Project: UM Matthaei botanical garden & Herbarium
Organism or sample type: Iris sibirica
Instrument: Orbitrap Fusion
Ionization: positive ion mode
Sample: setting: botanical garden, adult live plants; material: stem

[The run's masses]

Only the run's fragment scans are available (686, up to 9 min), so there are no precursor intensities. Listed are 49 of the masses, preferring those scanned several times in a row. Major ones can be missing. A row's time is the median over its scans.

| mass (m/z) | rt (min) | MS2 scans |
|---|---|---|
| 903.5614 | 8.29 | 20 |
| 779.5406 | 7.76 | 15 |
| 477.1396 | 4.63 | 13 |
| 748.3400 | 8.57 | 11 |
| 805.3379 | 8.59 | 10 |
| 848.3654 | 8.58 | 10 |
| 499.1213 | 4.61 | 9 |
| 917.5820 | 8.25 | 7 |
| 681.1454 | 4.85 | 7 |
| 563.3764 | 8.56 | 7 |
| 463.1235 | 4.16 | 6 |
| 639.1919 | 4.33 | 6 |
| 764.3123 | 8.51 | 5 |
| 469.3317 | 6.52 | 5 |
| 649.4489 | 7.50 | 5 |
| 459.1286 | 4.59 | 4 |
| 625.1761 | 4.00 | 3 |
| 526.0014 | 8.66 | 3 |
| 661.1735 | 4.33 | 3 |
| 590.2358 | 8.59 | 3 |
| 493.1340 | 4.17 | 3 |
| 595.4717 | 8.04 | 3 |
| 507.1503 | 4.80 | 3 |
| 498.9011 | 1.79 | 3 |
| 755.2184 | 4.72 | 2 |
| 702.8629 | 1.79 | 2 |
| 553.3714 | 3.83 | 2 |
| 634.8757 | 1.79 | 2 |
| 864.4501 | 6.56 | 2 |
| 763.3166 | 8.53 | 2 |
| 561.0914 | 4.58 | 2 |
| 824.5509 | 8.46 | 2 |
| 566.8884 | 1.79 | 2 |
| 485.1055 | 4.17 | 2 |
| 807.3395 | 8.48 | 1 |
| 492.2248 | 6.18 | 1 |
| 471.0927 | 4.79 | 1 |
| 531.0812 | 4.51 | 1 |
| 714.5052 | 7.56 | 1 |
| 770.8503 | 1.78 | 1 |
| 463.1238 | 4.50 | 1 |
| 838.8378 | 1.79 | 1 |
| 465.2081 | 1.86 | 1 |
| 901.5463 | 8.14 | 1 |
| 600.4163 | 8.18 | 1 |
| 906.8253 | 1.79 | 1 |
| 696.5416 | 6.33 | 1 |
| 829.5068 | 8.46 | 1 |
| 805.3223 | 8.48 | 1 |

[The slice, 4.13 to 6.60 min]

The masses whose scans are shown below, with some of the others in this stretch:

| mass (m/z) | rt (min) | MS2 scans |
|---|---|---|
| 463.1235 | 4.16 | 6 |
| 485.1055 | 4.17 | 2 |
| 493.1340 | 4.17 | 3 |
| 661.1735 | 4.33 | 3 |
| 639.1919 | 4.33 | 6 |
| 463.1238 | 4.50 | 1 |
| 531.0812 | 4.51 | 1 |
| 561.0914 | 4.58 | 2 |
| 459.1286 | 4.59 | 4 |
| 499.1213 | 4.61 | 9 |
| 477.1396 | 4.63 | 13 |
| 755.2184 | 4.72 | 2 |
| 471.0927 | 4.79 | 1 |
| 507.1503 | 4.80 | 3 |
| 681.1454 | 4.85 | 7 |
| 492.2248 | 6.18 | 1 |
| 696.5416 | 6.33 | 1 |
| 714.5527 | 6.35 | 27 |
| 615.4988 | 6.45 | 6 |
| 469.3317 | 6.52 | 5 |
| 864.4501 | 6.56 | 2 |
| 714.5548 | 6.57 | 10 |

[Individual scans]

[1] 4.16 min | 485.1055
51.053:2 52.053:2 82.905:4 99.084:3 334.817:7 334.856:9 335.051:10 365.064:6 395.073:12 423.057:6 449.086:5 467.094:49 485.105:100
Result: Likely Isoscoparin, COc1cc(-c2cc(=O)c3c(O)c(C4OC(CO)C(O)C(O)C4O)c(O)cc3o2)ccc1O or a close isomer (C22H22O11, [M+Na]+).
Candidates for C22H22O11 [M+Na]+, with the chance of each: Isoscoparin, COc1cc(-c2cc(=O)c3c(O)c(C4OC(CO)C(O)C(O)C4O)c(O)cc3o2)ccc1O, p=0.09; Swertiajaponin, COc1cc2oc(-c3ccc(O)c(O)c3)cc(=O)c2c(O)c1C1OC(CO)C(O)C(O)C1O, p=0.04; something else, p=0.87

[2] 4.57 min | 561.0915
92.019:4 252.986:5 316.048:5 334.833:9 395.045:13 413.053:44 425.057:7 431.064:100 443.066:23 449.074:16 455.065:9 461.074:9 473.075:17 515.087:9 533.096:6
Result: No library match. Formula candidates: C22H25O15S+ 0.13.

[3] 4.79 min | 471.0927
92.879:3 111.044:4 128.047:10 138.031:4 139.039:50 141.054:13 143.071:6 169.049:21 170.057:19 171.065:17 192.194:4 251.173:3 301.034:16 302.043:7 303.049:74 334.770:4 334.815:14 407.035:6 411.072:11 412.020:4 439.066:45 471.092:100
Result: C23H19O11+; most likely C23H18O11 as [M+H]+. No structure assigned.

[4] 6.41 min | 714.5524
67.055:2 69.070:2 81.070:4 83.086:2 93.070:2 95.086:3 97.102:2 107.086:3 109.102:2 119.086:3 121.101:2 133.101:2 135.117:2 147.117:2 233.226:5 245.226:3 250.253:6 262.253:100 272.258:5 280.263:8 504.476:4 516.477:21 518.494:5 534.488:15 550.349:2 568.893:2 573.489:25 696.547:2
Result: Fragments: 573.489 C37H65O4+, 516.477 C34H62NO2+, 262.253 C18H32N+. A weak lead: HexCer 34:2;O3, C40H75NO9, [M+H]+.

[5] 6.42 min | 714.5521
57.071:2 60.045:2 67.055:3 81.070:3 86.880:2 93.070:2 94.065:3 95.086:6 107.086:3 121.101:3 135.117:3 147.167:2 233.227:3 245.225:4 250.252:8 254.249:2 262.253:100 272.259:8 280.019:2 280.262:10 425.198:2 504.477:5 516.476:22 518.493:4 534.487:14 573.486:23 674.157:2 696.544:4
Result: A weak lead: HexCer 34:2;O3, C40H75NO9, [M+H]+.

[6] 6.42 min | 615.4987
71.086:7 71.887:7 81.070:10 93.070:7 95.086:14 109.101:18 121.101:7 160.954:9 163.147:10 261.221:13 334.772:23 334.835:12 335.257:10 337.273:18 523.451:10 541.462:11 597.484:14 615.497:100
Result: Ion formula C39H67O5+; adduct and structure open. Class: Glycerolipids.

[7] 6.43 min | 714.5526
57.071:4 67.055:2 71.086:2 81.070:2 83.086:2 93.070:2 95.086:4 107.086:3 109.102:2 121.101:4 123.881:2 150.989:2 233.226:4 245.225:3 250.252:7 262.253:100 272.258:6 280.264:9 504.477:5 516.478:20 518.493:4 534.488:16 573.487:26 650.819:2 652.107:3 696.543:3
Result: A weak lead: HexCer 34:2;O3, C40H75NO9, [M+H]+.

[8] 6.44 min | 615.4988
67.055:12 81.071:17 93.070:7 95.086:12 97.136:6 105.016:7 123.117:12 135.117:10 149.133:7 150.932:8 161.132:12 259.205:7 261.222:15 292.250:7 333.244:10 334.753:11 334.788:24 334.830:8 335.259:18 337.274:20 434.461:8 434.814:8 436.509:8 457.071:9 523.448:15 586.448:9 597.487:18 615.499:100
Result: Ion formula C39H67O5+; adduct and structure open.

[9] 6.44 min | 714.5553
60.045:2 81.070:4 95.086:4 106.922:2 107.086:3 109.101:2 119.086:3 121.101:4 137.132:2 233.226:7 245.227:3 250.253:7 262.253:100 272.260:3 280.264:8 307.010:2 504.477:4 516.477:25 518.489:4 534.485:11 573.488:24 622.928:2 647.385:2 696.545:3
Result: A weak lead: HexCer 34:2;O3, C40H75NO9, [M+H]+.

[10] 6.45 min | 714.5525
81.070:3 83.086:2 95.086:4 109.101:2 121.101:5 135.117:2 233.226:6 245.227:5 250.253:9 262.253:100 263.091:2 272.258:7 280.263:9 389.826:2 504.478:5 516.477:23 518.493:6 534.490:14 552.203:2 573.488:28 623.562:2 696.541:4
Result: A weak lead: HexCer 34:2;O3, C40H75NO9, [M+H]+.

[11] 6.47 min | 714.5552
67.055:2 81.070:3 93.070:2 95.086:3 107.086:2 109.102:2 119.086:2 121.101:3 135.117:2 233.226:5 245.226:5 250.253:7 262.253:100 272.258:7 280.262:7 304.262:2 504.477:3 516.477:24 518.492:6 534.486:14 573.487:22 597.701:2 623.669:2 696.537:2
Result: A weak lead: HexCer 34:2;O3, C40H75NO9, [M+H]+.

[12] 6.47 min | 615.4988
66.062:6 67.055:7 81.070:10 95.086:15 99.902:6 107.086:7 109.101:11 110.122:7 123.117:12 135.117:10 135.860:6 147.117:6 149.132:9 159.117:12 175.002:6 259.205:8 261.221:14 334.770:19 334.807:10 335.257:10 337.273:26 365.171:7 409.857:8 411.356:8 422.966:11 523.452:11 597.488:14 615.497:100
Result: C39H67O5+; most likely C39H66O5 as [M+H]+. No structure assigned.

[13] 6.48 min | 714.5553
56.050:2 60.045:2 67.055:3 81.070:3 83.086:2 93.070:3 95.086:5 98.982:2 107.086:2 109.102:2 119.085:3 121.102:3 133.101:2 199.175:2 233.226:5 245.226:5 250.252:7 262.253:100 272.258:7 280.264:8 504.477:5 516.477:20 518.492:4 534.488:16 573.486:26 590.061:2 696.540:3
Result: Fragment formulas: 573.486 C37H65O4+, 534.488 C34H64NO3+, 516.477 C34H62NO2+, 280.264 C18H34NO+, 272.258 C16H34NO2+, 262.253 C18H32N+. A weak lead: HexCer 34:2;O3, C40H75NO9, [M+H]+.

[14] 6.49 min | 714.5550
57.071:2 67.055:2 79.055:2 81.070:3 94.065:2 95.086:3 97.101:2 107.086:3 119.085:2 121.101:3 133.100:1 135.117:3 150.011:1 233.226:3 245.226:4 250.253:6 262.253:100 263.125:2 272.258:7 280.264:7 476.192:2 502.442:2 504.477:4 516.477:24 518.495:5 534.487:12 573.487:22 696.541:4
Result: Fragments: 573.487 C37H65O4+, 534.487 C34H64NO3+, 516.477 C34H62NO2+, 280.264 C18H34NO+, 272.258 C16H34NO2+, 262.253 C18H32N+. A weak lead: HexCer 34:2;O3, C40H75NO9, [M+H]+.

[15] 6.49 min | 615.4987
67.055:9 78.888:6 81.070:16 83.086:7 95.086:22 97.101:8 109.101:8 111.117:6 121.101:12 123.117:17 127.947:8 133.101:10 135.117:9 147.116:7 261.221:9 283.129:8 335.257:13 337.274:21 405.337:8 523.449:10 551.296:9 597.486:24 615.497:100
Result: Fragment formulas: 597.486 C39H65O4+, 337.274 C21H37O3+, 95.086 C7H11+. C39H67O5+; most likely C39H66O5 as [M+H]+. No structure assigned.

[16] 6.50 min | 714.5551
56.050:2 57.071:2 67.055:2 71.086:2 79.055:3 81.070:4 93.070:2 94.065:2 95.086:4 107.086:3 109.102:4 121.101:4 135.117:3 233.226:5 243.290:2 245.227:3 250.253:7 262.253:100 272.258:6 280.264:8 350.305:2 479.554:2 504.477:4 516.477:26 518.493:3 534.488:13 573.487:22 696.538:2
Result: Assigned ions: 573.487 C37H65O4+, 534.488 C34H64NO3+, 516.477 C34H62NO2+, 280.264 C18H34NO+, 262.253 C18H32N+, 250.253 C17H32N+. A weak lead: HexCer 34:2;O3, C40H75NO9, [M+H]+.

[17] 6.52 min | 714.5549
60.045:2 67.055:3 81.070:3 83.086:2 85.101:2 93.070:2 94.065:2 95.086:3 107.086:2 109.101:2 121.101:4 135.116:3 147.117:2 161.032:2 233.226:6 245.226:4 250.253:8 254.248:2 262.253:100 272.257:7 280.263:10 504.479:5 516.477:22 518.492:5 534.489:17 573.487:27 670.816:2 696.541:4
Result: A weak lead: HexCer 34:2;O3, C40H75NO9, [M+H]+.

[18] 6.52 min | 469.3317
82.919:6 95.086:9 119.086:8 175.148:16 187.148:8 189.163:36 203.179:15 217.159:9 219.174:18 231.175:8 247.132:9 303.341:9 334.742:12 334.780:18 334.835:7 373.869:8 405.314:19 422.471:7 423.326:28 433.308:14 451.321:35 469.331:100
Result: Assigned product ions: 451.321 C30H43O3+, 423.326 C29H43O2+, 405.314 C29H41O+, 219.174 C15H23O+. Ion formula C30H45O4+; adduct and structure open.
Candidates, with the chance of each: CC1(C)CCC2(C(=O)O)CCC3(C)C(=CCC4C5(C)C6OC6C(=O)C(C)(C)C5CCC43C)C2C1 as [M+H]+, p=0.13; Quillaic acid, CC1(C)CCC2(C(=O)O)C(O)CC3(C)C(=CCC4C5(C)CCC(O)C(C)(C=O)C5CCC43C)C2C1 as [M+H-H2O]+, p=0.08; something else, p=0.79

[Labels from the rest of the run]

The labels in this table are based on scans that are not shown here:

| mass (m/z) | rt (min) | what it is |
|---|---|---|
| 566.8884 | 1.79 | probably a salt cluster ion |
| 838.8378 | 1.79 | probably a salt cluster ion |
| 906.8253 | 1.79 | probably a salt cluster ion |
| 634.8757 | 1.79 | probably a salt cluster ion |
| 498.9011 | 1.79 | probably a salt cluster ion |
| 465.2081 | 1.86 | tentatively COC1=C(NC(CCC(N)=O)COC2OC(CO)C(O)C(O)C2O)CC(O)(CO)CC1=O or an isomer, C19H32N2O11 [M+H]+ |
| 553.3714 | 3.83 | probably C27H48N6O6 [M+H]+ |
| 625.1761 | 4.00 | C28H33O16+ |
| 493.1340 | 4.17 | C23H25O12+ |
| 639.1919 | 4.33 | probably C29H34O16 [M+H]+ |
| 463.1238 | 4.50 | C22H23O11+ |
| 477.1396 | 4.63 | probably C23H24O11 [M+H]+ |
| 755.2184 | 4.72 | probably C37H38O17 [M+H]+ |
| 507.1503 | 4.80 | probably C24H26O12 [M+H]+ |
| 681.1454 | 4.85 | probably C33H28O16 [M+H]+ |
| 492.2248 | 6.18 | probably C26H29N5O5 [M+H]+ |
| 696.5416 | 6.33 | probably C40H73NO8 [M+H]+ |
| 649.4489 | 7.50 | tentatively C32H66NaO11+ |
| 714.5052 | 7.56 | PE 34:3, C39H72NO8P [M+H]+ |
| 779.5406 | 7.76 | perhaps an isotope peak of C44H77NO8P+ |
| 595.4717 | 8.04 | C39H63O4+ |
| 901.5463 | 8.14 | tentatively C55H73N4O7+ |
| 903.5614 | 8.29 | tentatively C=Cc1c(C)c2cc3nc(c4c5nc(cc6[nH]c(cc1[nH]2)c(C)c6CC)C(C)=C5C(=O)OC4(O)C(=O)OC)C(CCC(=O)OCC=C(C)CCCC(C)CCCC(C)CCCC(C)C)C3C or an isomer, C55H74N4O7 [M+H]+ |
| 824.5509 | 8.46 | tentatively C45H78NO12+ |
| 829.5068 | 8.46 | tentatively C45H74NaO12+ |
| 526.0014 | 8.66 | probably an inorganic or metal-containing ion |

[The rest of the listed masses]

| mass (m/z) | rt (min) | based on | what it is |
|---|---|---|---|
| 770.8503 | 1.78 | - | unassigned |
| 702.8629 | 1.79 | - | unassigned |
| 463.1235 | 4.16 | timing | probably [M+H]+ of the molecule that gives 485.1055 (likely Isoscoparin or an isomer) |
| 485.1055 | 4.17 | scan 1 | likely Isoscoparin or an isomer, C22H22O11 [M+Na]+ |
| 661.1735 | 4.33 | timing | probably [M+Na]+ of the molecule that gives 639.1919 (C29H34O16) |
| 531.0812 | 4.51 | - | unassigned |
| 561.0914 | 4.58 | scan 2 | unassigned |
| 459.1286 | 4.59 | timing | probably [M+H-H2O]+ of the molecule that gives 477.1396 (C23H24O11) |
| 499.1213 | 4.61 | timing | probably [M+Na]+ of the molecule that gives 477.1396 (C23H24O11) |
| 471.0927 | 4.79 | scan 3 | probably C23H18O11 [M+H]+ |
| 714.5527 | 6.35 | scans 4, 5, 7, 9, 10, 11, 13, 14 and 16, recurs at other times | tentatively HexCer 34:2;O3, C40H75NO9 [M+H]+ (perhaps background, or a peak's tail) |
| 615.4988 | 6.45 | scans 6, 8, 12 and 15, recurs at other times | probably C39H66O5 [M+H]+ (perhaps background, or a peak's tail) |
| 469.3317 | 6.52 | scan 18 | C30H45O4+ |
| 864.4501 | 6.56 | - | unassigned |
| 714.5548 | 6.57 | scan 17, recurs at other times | tentatively HexCer 34:2;O3, C40H75NO9 [M+H]+ (perhaps background, or a peak's tail) |
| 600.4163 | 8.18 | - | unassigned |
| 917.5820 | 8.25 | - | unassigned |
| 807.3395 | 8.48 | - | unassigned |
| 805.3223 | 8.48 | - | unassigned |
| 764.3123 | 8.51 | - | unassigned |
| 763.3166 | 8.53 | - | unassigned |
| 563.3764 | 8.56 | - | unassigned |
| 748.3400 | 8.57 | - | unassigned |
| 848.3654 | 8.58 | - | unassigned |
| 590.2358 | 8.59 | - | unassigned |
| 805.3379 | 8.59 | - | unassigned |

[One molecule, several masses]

- At 4.17 min, 2 masses probably come from one molecule, likely Isoscoparin or an isomer (C22H22O11): 485.1055 [M+Na]+ and 463.1235 [M+H]+.
- At 4.33 min, 2 masses probably come from one molecule, C29H34O16: 639.1919 [M+H]+ and 661.1735 [M+Na]+.
- At 4.63 min, 3 masses probably come from one molecule, C23H24O11: 477.1396 [M+H]+, 499.1213 [M+Na]+ and 459.1286 [M+H-H2O]+.